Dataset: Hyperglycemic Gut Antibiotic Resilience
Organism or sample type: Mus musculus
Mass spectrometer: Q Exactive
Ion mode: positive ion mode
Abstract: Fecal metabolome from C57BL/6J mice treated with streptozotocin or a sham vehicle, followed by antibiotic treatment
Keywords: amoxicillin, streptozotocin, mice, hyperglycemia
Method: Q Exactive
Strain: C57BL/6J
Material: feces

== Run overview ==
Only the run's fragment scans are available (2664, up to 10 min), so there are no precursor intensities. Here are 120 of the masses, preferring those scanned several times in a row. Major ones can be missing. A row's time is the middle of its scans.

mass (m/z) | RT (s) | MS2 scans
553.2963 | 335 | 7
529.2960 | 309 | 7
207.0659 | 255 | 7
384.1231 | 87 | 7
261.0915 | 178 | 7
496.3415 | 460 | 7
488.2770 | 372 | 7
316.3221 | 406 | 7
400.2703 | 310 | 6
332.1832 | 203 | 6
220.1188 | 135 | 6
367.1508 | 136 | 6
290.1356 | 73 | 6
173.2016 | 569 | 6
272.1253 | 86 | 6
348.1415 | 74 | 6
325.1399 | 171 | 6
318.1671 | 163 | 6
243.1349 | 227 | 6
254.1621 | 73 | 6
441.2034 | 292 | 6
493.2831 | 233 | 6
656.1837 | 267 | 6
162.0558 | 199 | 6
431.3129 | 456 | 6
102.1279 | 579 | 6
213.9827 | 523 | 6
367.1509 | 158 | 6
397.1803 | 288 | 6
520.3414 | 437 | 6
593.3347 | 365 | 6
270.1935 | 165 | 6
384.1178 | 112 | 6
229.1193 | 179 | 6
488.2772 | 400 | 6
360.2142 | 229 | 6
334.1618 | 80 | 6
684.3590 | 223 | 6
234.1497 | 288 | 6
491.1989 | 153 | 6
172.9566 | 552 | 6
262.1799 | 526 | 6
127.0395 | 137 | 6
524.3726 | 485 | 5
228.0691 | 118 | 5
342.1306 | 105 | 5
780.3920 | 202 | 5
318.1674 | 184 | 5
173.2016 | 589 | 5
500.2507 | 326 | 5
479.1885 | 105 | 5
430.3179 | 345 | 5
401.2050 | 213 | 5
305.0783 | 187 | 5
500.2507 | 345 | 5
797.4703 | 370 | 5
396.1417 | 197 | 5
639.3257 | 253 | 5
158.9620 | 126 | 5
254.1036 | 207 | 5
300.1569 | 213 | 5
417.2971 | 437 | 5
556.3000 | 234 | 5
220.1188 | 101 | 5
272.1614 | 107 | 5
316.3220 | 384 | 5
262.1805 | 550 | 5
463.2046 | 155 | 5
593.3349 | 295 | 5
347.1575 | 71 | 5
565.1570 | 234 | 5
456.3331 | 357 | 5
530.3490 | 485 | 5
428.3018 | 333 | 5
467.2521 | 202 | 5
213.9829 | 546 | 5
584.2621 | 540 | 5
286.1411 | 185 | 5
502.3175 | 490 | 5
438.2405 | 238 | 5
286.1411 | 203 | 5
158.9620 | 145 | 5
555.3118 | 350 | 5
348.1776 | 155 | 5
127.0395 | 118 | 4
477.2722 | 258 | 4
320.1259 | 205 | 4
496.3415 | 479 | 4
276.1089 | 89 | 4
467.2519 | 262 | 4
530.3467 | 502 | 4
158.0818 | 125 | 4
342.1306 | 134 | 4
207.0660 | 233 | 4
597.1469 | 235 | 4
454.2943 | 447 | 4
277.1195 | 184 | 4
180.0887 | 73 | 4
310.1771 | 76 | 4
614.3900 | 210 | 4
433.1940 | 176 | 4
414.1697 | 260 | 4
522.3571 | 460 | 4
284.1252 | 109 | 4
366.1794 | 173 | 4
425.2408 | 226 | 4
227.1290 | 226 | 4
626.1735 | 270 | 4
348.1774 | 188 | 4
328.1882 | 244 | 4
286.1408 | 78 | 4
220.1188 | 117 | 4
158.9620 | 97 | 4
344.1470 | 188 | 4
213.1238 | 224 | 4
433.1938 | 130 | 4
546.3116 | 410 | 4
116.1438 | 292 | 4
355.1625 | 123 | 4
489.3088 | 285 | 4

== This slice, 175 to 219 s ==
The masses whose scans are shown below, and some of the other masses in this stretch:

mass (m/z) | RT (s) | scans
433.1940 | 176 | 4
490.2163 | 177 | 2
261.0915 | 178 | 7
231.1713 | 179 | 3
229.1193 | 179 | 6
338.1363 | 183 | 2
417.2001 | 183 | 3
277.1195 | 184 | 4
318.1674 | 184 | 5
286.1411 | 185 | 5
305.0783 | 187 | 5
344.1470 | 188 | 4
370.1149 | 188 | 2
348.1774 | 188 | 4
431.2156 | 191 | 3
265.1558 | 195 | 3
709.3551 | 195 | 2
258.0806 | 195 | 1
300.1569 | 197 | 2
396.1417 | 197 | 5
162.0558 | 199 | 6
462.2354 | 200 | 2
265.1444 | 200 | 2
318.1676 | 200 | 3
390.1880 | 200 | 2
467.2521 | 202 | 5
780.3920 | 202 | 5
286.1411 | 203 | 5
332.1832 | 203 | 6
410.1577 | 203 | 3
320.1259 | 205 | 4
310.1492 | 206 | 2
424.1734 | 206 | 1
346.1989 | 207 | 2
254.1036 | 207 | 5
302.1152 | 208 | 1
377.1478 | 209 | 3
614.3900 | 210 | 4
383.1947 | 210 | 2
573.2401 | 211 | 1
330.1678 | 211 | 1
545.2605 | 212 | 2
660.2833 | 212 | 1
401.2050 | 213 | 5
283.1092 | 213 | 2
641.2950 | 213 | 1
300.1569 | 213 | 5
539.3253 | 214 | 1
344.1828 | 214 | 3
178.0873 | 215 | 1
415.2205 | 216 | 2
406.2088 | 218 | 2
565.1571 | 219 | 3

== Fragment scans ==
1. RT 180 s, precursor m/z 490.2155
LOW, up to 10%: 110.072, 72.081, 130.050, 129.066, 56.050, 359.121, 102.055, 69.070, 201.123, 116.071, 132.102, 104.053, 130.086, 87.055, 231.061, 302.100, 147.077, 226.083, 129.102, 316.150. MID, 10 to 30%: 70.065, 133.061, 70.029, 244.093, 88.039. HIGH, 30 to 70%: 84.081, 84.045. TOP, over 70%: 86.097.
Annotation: Fragments with one fitting formula: 147.077 C5H11N2O3+, 132.102 C6H14NO2+, 130.050 C5H8NO3+, 129.102 C6H13N2O+, 129.066 C5H9N2O2+, 116.071 C5H10NO2+, 110.072 C5H8N3+, 102.055 C4H8NO2+, 88.039 C3H6NO2+, 87.055 C3H7N2O+, 86.097 C5H12N+, 84.081 C5H10N+, 84.045 C4H6NO+, 72.081 C4H10N+, 70.065 C4H8N+, 70.029 C3H4NO+, 69.070 C5H9+, 56.050 C3H6N+. Often a marker: 86.097 (leucine or isoleucine immonium), 84.081 (lysine or pipecolate immonium), 84.045 (glutamate or glutamine fragment); isomers are possible. Candidate ion formulas, none certain: C19H32N5O10+, score 0.22.

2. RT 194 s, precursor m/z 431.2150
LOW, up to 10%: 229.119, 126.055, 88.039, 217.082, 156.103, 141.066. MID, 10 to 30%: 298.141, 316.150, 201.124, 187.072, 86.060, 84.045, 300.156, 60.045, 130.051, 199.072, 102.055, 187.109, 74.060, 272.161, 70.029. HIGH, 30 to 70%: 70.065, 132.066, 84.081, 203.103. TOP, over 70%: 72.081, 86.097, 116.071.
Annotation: Ion C18H31N4O8+, likely [M+H]+ of C18H30N4O8; structure open. Estimated probability 0.99.
Peaks: 316.150 = C13H22N3O6+; 300.156 = C13H22N3O5+; 298.141 = C13H20N3O5+; 272.161 = C12H22N3O4+; 229.119 = C10H17N2O4+; 217.082 = C8H13N2O5+; 203.103 = C8H15N2O4+; 201.124 = C9H17N2O3+; 199.072 = C8H11N2O4+; 187.109 = C8H15N2O3+; 187.072 = C7H11N2O4+; 156.103 = C8H14NO2+; 141.066 = C6H9N2O2+; 132.066 = C5H10NO3+; 130.051 = C5H8NO3+; 126.055 = C6H8NO2+; 116.071 = C5H10NO2+; 102.055 = C4H8NO2+; 88.039 = C3H6NO2+; 86.097 = C5H12N+; 86.060 = C4H8NO+; 84.081 = C5H10N+; 84.045 = C4H6NO+; 74.060 = C3H8NO+; 72.081 = C4H10N+; 70.065 = C4H8N+; 70.029 = C3H4NO+; 60.045 = C2H6NO+

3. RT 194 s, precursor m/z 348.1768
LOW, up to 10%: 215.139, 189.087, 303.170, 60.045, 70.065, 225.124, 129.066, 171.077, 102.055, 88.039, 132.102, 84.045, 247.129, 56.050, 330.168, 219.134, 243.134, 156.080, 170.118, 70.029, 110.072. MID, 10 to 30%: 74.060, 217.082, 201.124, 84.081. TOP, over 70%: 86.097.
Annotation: Ion C14H26N3O7+, likely [M+H]+ of C14H25N3O7; structure open. Estimated probability 0.99. Class: Polypeptides.
Peaks: 330.168 = C14H24N3O6+; 247.129 = C10H19N2O5+; 225.124 = C11H17N2O3+; 219.134 = C9H19N2O4+; 217.082 = C8H13N2O5+; 215.139 = C10H19N2O3+; 201.124 = C9H17N2O3+; 189.087 = C7H13N2O4+; 171.077 = C7H11N2O3+; 132.102 = C6H14NO2+; 129.066 = C5H9N2O2+; 102.055 = C4H8NO2+; 88.039 = C3H6NO2+; 86.097 = C5H12N+; 84.081 = C5H10N+; 84.045 = C4H6NO+; 74.060 = C3H8NO+; 70.065 = C4H8N+; 60.045 = C2H6NO+; 56.050 = C3H6N+

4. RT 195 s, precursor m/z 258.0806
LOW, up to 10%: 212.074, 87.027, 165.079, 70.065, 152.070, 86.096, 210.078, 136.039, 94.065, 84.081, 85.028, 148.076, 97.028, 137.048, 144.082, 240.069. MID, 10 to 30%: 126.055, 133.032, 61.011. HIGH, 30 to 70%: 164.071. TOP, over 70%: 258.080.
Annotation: Ion C11H16NO4S+, likely [M+H]+ of C11H15NO4S; structure open. Estimated probability 0.98. Class: Carboxylic acids and derivatives.
Ranked candidates for C11H15NO4S [M+H]+: CSCCC(C(=O)O)n1ccc(=O)c(O)c1C (0.18); CSCCC(C(=O)O)n1c(C)cc(O)cc1=O (0.07); CSCCC(Nc1cc(O)cc(O)c1)C(=O)O (in silico) (0.04); something else (0.71)
Peaks: 258.080 = C11H16NO4S+ (precursor); 212.074 = C10H14NO2S+; 210.078 = C10H12NO4+; 164.071 = C9H10NO2+; 152.070 = C8H10NO2+; 136.039 = C7H6NO2+; 133.032 = C5H9O2S+; 126.055 = C6H8NO2+; 87.027 = C4H7S+; 86.096 = C5H12N+; 70.065 = C4H8N+; 61.011 = C2H5S+

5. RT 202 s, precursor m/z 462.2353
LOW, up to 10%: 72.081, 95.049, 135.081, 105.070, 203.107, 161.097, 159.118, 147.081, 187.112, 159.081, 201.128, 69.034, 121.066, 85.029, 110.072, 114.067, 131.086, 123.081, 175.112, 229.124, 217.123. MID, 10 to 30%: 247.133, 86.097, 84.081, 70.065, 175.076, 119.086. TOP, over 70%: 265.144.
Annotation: Tentatively dihydrophaseic acid 4-O-glucoside, CC(C=CC1(O)C2(C)COC1(C)CC(OC1OC(CO)C(O)C(O)C1O)C2)=CC(=O)O or a related isomer (C21H32O10, [M+NH4]+). Estimated probability 0.60. Class: Prenol lipids.
Peaks: 265.144 = C15H21O4+; 247.133 = C15H19O3+; 229.124 = C15H17O2+; 217.123 = C14H17O2+; 203.107 = C13H15O2+; 201.128 = C14H17O+; 187.112 = C13H15O+; 175.112 = C12H15O+; 175.076 = C11H11O2+; 161.097 = C11H13O+; 159.118 = C12H15+; 159.081 = C11H11O+; 147.081 = C10H11O+; 135.081 = C9H11O+; 131.086 = C10H11+; 123.081 = C8H11O+; 121.066 = C8H9O+; 119.086 = C9H11+; 105.070 = C8H9+; 95.049 = C6H7O+; 85.029 = C4H5O2+; 69.034 = C4H5O+

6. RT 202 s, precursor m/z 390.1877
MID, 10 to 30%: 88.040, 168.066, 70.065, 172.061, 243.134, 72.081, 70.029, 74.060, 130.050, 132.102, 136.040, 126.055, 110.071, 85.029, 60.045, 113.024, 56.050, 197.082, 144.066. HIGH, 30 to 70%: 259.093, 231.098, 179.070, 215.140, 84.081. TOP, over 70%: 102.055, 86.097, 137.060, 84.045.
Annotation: Ion C16H28N3O8+, likely [M+H]+ of C16H27N3O8; structure open. Estimated probability 0.96.
Peaks: 259.093 = C10H15N2O6+; 243.134 = C11H19N2O4+; 231.098 = C9H15N2O5+; 215.140 = C10H19N2O3+; 197.082 = C10H13O4+; 179.070 = C10H11O3+; 172.061 = C7H10NO4+; 168.066 = C8H10NO3+; 144.066 = C6H10NO3+; 137.060 = C8H9O2+; 136.040 = C7H6NO2+; 132.102 = C6H14NO2+; 130.050 = C5H8NO3+; 126.055 = C6H8NO2+; 113.024 = C5H5O3+; 110.071 = C5H8N3+; 102.055 = C4H8NO2+; 88.040 = C3H6NO2+; 86.097 = C5H12N+; 85.029 = C4H5O2+; 84.081 = C5H10N+; 84.045 = C4H6NO+; 74.060 = C3H8NO+; 72.081 = C4H10N+; 70.065 = C4H8N+; 70.029 = C3H4NO+; 60.045 = C2H6NO+; 56.050 = C3H6N+

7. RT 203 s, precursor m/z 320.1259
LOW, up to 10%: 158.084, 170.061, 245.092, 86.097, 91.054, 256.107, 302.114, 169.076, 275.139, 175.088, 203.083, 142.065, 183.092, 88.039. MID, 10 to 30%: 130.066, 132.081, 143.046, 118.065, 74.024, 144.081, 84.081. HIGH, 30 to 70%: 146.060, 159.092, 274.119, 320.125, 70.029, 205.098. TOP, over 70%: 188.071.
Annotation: Tentatively NC(CC(=O)NC(Cc1c[nH]c2ccccc12)C(=O)O)C(=O)O or a related isomer (C15H17N3O5, [M+H]+). Estimated probability 0.52. Class: Carboxylic acids and derivatives.
Ranked candidates for C15H17N3O5 [M+H]+: NC(CC(=O)NC(Cc1c[nH]c2ccccc12)C(=O)O)C(=O)O (0.40); aspartyltryptophan, NC(CC(=O)O)C(=O)NC(Cc1c[nH]c2ccccc12)C(=O)O (0.21); something else (0.39)
Peaks: 320.125 = C15H18N3O5+ (precursor); 302.114 = C15H16N3O4+; 274.119 = C14H16N3O3+; 245.092 = C13H13N2O3+; 205.098 = C11H13N2O2+; 188.071 = C11H10NO2+; 183.092 = C12H11N2+; 175.088 = C10H11N2O+; 170.061 = C11H8NO+; 169.076 = C11H9N2+; 159.092 = C10H11N2+; 146.060 = C9H8NO+; 144.081 = C10H10N+; 143.046 = C5H7N2O3+; 142.065 = C10H8N+; 132.081 = C9H10N+; 130.066 = C9H8N+; 118.065 = C8H8N+; 91.054 = C7H7+; 88.039 = C3H6NO2+; 86.097 = C5H12N+; 84.081 = C5H10N+; 74.024 = C2H4NO2+; 70.029 = C3H4NO+

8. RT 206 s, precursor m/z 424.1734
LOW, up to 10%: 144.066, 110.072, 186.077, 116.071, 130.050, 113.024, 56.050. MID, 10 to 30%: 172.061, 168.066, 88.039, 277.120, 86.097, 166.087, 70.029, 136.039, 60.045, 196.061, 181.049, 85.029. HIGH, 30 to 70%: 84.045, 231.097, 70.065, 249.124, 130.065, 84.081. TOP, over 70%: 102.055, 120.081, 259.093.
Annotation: Ion C19H26N3O8+, likely [M+H]+ of C19H25N3O8; structure open. Estimated probability 0.99.
Peaks: 277.120 = C14H17N2O4+; 259.093 = C10H15N2O6+; 249.124 = C13H17N2O3+; 196.061 = C9H10NO4+; 186.077 = C8H12NO4+; 181.049 = C9H9O4+; 172.061 = C7H10NO4+; 168.066 = C8H10NO3+; 166.087 = C9H12NO2+; 144.066 = C6H10NO3+; 136.039 = C7H6NO2+; 130.065 = C9H8N+; 130.050 = C5H8NO3+; 120.081 = C8H10N+; 116.071 = C5H10NO2+; 113.024 = C5H5O3+; 110.072 = C5H8N3+; 102.055 = C4H8NO2+; 88.039 = C3H6NO2+; 86.097 = C5H12N+; 85.029 = C4H5O2+; 84.081 = C5H10N+; 84.045 = C4H6NO+; 70.065 = C4H8N+; 70.029 = C3H4NO+; 60.045 = C2H6NO+; 56.050 = C3H6N+

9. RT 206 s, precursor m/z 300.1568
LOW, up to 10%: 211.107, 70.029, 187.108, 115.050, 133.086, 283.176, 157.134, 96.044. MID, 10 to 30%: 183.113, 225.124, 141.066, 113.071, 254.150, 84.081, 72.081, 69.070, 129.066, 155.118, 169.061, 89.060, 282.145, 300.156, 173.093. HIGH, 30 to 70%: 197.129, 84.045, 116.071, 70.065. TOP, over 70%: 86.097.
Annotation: Composition C13H22N3O5+; not identified further. This ion alone may not settle the call. Estimated probability 0.92.
Peaks: 300.156 = C13H22N3O5+ (precursor); 282.145 = C13H20N3O4+; 254.150 = C12H20N3O3+; 225.124 = C11H17N2O3+; 211.107 = C10H15N2O3+; 197.129 = C10H17N2O2+; 187.108 = C8H15N2O3+; 183.113 = C9H15N2O2+; 173.093 = C7H13N2O3+; 169.061 = C7H9N2O3+; 157.134 = C8H17N2O+; 155.118 = C8H15N2O+; 141.066 = C6H9N2O2+; 133.086 = C6H13O3+; 129.066 = C5H9N2O2+; 116.071 = C5H10NO2+; 115.050 = C4H7N2O2+; 113.071 = C5H9N2O+; 96.044 = C5H6NO+; 89.060 = C4H9O2+; 86.097 = C5H12N+; 84.081 = C5H10N+; 84.045 = C4H6NO+; 72.081 = C4H10N+; 70.065 = C4H8N+; 70.029 = C3H4NO+; 69.070 = C5H9+

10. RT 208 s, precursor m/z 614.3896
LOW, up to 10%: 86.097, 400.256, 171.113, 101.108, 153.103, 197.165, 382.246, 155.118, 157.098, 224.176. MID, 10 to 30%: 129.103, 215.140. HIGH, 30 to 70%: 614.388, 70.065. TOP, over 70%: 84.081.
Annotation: Ion C28H52N7O8+, likely [M+H]+ of C28H51N7O8; structure open. Estimated probability 0.98. Class: Polypeptides.
Peaks: 614.388 = C28H52N7O8+ (precursor); 400.256 = C18H34N5O5+; 215.140 = C10H19N2O3+; 197.165 = C11H21N2O+; 171.113 = C8H15N2O2+; 155.118 = C8H15N2O+; 153.103 = C8H13N2O+; 129.103 = C6H13N2O+; 101.108 = C5H13N2+; 86.097 = C5H12N+; 84.081 = C5H10N+; 70.065 = C4H8N+

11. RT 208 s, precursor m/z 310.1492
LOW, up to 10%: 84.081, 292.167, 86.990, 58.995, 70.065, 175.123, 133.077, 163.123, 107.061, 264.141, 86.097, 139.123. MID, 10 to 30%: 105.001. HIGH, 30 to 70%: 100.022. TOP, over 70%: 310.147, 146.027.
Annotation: Fragments with one fitting formula: 84.081 C5H10N+, 70.065 C4H8N+. Candidate ion formulas, none certain: C16H24NO3S+, score 0.13.

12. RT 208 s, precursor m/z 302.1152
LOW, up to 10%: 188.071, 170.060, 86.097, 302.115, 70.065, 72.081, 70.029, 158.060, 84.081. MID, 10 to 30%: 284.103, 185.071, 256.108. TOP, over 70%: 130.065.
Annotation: Appears at about the same time as scan 7, and the two masses fit one molecule, C15H17N3O5, as [M+H]+ there and [M+H-H2O]+ here. So this ion is probably C15H16N3O4+.
Peaks: 302.115 = C15H16N3O4+ (precursor); 284.103 = C15H14N3O3+; 256.108 = C14H14N3O2+; 188.071 = C11H10NO2+; 185.071 = C11H9N2O+; 170.060 = C11H8NO+; 130.065 = C9H8N+; 70.065 = C4H8N+

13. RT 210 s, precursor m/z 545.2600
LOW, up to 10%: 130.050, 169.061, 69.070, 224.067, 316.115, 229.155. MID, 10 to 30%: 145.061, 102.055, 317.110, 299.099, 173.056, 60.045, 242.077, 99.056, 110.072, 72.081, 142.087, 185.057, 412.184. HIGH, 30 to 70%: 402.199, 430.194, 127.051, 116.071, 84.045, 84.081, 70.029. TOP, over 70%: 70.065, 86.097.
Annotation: Ion C22H37N6O10+, likely [M+H]+ of C22H36N6O10; structure open. Estimated probability 0.71.
Peaks: 430.194 = C17H28N5O8+; 412.184 = C17H26N5O7+; 402.199 = C16H28N5O7+; 317.110 = C11H17N4O7+; 316.115 = C12H18N3O7+; 242.077 = C9H12N3O5+; 229.155 = C11H21N2O3+; 224.067 = C9H10N3O4+; 173.056 = C6H9N2O4+; 169.061 = C7H9N2O3+; 145.061 = C5H9N2O3+; 142.087 = C7H12NO2+; 130.050 = C5H8NO3+; 127.051 = C5H7N2O2+; 116.071 = C5H10NO2+; 110.072 = C5H8N3+; 102.055 = C4H8NO2+; 99.056 = C4H7N2O+; 86.097 = C5H12N+; 84.081 = C5H10N+; 84.045 = C4H6NO+; 72.081 = C4H10N+; 70.065 = C4H8N+; 70.029 = C3H4NO+; 69.070 = C5H9+; 60.045 = C2H6NO+

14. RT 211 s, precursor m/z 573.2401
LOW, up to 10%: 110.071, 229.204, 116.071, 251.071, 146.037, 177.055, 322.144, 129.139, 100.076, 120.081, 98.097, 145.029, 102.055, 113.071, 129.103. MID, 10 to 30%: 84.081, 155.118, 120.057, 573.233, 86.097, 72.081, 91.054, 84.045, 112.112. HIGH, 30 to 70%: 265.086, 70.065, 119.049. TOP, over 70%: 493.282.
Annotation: Best ion formula, uncertain: C28H37N4O7S+. Estimated probability 0.50.
Ranked candidates for C28H36N4O7S [M+H]+: O=C1CC2NCCCNCCCCN(CCCN1)C(=O)C=Cc1ccc(OS(=O)(=O)O)c(c1)Oc1ccc2cc1 (in silico) (0.06); O=C1CC2NCCCN(S(=O)(=O)O)CCCCN(CCCN1)C(=O)C1c3cc2ccc3OC1c1ccc(O)cc1 (in silico) (0.04); O=C1C2c3cc(ccc3OC2c2ccc(OS(=O)(=O)O)cc2)C2CC(O)=NCCCN1CCCCNCCCN2 (in silico) (0.03); something else (0.87)
Peaks: 573.233 = C28H37N4O7S+ (precursor); 493.282 = C28H37N4O4+; 177.055 = C10H9O3+; 155.118 = C8H15N2O+; 145.029 = C9H5O2+; 129.139 = C7H17N2+; 129.103 = C6H13N2O+; 120.081 = C8H10N+; 120.057 = C8H8O+•; 119.049 = C8H7O+; 116.071 = C5H10NO2+; 113.071 = C5H9N2O+; 112.112 = C7H14N+; 110.071 = C5H8N3+; 102.055 = C4H8NO2+; 100.076 = C5H10NO+; 98.097 = C6H12N+; 91.054 = C7H7+; 86.097 = C5H12N+; 84.081 = C5H10N+; 84.045 = C4H6NO+; 72.081 = C4H10N+; 70.065 = C4H8N+

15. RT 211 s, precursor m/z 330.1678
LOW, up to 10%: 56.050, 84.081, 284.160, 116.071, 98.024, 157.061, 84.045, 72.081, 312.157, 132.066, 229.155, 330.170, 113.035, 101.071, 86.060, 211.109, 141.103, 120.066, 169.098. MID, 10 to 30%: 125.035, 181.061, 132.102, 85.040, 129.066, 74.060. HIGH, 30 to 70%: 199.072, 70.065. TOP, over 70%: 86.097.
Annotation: Best ion formula, uncertain: C14H24N3O6+. Estimated probability 0.81.
Peaks: 330.170 = C14H24N3O6+ (precursor); 312.157 = C14H22N3O5+; 284.160 = C13H22N3O4+; 229.155 = C11H21N2O3+; 211.109 = C10H15N2O3+; 199.072 = C8H11N2O4+; 181.061 = C8H9N2O3+; 157.061 = C6H9N2O3+; 141.103 = C7H13N2O+; 132.102 = C6H14NO2+; 132.066 = C5H10NO3+; 129.066 = C5H9N2O2+; 125.035 = C5H5N2O2+; 116.071 = C5H10NO2+; 113.035 = C4H5N2O2+; 101.071 = C4H9N2O+; 98.024 = C4H4NO2+; 86.097 = C5H12N+; 86.060 = C4H8NO+; 85.040 = C3H5N2O+; 84.081 = C5H10N+; 84.045 = C4H6NO+; 74.060 = C3H8NO+; 72.081 = C4H10N+; 70.065 = C4H8N+; 56.050 = C3H6N+

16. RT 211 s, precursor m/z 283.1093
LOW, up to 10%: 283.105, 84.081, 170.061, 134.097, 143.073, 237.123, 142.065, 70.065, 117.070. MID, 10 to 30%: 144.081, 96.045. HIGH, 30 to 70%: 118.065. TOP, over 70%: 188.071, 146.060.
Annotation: Composition C16H15N2O3+; not identified further. Estimated probability 0.94.
Ranked candidates for C16H15N2O3 [M]+: O=C(O)C(Cc1c[nH]c2ccccc12)[n+]1cccc(O)c1 (in silico) (0.23); something else (0.77)
Peaks: 283.105 = C16H15N2O3+ (precursor); 188.071 = C11H10NO2+; 170.061 = C11H8NO+; 146.060 = C9H8NO+; 144.081 = C10H10N+; 118.065 = C8H8N+; 96.045 = C5H6NO+

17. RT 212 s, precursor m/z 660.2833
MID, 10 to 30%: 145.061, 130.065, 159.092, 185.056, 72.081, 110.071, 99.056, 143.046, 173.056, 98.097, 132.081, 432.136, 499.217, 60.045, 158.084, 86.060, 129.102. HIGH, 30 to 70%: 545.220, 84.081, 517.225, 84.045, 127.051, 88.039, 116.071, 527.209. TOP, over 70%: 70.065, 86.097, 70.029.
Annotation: Ion C26H42N7O13+, likely [M+H]+ of C26H41N7O13; structure open. Estimated probability 0.87.
Peaks: 545.220 = C21H33N6O11+; 527.209 = C21H31N6O10+; 517.225 = C20H33N6O10+; 432.136 = C15H22N5O10+; 185.056 = C7H9N2O4+; 173.056 = C6H9N2O4+; 159.092 = C10H11N2+; 158.084 = C10H10N2+•; 145.061 = C5H9N2O3+; 143.046 = C5H7N2O3+; 132.081 = C9H10N+; 130.065 = C9H8N+; 129.102 = C6H13N2O+; 127.051 = C5H7N2O2+; 116.071 = C5H10NO2+; 110.071 = C5H8N3+; 99.056 = C4H7N2O+; 98.097 = C6H12N+; 88.039 = C3H6NO2+; 86.097 = C5H12N+; 86.060 = C4H8NO+; 84.081 = C5H10N+; 84.045 = C4H6NO+; 72.081 = C4H10N+; 70.065 = C4H8N+; 70.029 = C3H4NO+; 60.045 = C2H6NO+

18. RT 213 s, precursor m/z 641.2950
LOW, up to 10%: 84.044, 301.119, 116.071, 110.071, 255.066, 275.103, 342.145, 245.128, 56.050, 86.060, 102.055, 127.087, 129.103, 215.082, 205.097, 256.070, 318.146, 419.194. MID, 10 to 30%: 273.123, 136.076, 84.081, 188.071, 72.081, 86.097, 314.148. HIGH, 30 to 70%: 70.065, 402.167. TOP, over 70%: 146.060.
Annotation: Fragments with one fitting formula: 136.076 C8H10NO+, 116.071 C5H10NO2+, 110.071 C5H8N3+, 86.097 C5H12N+, 84.081 C5H10N+, 84.044 C4H6NO+, 72.081 C4H10N+, 70.065 C4H8N+. Often a marker: 136.076 (tyrosine immonium), 84.081 (lysine or pipecolate immonium), 70.065 (proline immonium); isomers are possible. Candidate ion formulas, none certain: C30H45N2O13+, score 0.11.

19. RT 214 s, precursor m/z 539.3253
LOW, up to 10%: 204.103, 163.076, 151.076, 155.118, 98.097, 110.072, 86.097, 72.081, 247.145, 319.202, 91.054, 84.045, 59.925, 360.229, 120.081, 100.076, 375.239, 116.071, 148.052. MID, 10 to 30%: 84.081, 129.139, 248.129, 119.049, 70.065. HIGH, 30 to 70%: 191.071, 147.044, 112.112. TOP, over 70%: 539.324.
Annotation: Ion C30H43N4O5+, likely [M+H]+ of C30H42N4O5; structure open. Estimated probability 0.94.
Peaks: 539.324 = C30H43N4O5+ (precursor); 375.239 = C20H31N4O3+; 360.229 = C20H30N3O3+; 319.202 = C18H27N2O3+; 248.129 = C14H18NO3+; 247.145 = C14H19N2O2+; 204.103 = C12H14NO2+; 191.071 = C11H11O3+; 163.076 = C10H11O2+; 155.118 = C8H15N2O+; 151.076 = C9H11O2+; 147.044 = C9H7O2+; 129.139 = C7H17N2+; 120.081 = C8H10N+; 119.049 = C8H7O+; 116.071 = C5H10NO2+; 112.112 = C7H14N+; 110.072 = C5H8N3+; 100.076 = C5H10NO+; 98.097 = C6H12N+; 91.054 = C7H7+; 86.097 = C5H12N+; 84.081 = C5H10N+; 84.045 = C4H6NO+; 72.081 = C4H10N+; 70.065 = C4H8N+

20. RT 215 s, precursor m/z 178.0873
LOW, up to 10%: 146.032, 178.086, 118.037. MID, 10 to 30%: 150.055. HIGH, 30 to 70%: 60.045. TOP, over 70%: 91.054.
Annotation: Composition C10H12NO2+; not identified further. Estimated probability 1.00. Class: Benzene and substituted derivatives.
Peaks: 178.086 = C10H12NO2+ (precursor); 150.055 = C8H8NO2+; 91.054 = C7H7+; 60.045 = C2H6NO+

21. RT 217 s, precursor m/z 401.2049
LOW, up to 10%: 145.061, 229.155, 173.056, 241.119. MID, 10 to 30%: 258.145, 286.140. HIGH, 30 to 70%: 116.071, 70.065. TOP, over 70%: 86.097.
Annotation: Ion C17H29N4O7+, likely [M+H]+ of C17H28N4O7; structure open. Estimated probability 1.00.
Peaks: 286.140 = C12H20N3O5+; 258.145 = C11H20N3O4+; 241.119 = C11H17N2O4+; 229.155 = C11H21N2O3+; 173.056 = C6H9N2O4+; 145.061 = C5H9N2O3+; 116.071 = C5H10NO2+; 86.097 = C5H12N+; 70.065 = C4H8N+

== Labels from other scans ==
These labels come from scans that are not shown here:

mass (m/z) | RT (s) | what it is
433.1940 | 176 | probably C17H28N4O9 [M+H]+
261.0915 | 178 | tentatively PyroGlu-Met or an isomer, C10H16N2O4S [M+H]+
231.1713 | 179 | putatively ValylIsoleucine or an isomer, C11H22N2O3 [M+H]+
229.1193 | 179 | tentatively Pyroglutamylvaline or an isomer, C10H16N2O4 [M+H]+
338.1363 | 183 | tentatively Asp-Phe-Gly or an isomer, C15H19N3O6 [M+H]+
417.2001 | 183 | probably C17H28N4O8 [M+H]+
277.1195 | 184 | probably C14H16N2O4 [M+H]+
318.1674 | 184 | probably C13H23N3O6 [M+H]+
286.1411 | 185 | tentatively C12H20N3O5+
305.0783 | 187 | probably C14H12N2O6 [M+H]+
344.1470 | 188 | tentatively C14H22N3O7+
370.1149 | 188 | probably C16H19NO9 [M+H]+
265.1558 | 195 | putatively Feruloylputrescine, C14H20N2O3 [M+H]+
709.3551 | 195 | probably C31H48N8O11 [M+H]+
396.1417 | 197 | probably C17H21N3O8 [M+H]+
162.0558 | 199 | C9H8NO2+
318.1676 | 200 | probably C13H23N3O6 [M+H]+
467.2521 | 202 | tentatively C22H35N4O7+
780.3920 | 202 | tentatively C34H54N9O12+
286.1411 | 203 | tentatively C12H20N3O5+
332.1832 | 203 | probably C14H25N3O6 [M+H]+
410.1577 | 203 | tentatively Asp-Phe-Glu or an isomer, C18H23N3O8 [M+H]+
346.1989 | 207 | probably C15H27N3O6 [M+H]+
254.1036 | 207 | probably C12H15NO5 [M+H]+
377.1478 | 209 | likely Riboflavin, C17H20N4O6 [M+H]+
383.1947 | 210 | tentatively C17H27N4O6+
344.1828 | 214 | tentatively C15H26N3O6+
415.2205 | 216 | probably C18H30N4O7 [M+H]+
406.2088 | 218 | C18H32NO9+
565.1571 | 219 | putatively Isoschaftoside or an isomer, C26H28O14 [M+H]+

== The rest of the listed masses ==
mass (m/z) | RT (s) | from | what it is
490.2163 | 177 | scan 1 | not assigned
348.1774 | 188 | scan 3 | probably C14H25N3O7 [M+H]+
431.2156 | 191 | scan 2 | probably C18H30N4O8 [M+H]+
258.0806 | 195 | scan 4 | probably C11H15NO4S [M+H]+
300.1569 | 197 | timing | probably [M+H-H2O]+ of the molecule that gives 318.1676 (C13H23N3O6)
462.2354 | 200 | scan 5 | tentatively dihydrophaseic acid 4-O-glucoside or an isomer, C21H32O10 [M+NH4]+
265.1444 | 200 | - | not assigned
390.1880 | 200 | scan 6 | probably C16H27N3O8 [M+H]+
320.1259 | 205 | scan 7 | tentatively NC(CC(=O)NC(Cc1c[nH]c2ccccc12)C(=O)O)C(=O)O or an isomer, C15H17N3O5 [M+H]+
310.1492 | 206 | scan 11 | not assigned
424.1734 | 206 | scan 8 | probably C19H25N3O8 [M+H]+
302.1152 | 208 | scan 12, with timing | probably [M+H-H2O]+ of the molecule that gives 320.1259 (tentatively NC(CC(=O)NC(Cc1c[nH]c2ccccc12)C(=O)O)C(=O)O or an isomer)
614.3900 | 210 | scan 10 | probably C28H51N7O8 [M+H]+
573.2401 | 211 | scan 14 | tentatively C28H37N4O7S+
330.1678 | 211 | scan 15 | tentatively C14H24N3O6+
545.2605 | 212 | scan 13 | probably C22H36N6O10 [M+H]+
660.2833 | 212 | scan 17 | probably C26H41N7O13 [M+H]+
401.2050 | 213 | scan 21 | probably C17H28N4O7 [M+H]+
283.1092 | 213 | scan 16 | C16H15N2O3+
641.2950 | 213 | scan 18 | not assigned
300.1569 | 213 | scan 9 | probably C13H22N3O5+
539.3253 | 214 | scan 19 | probably C30H42N4O5 [M+H]+
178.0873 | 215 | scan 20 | C10H12NO2+

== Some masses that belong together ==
- At 200 s, 2 masses probably come from one molecule, C13H23N3O6: 318.1676 [M+H]+ and 300.1569 [M+H-H2O]+.
- At 205 s, 2 masses probably come from one molecule, tentatively NC(CC(=O)NC(Cc1c[nH]c2ccccc12)C(=O)O)C(=O)O or an isomer (C15H17N3O5): 320.1259 [M+H]+ and 302.1152 [M+H-H2O]+.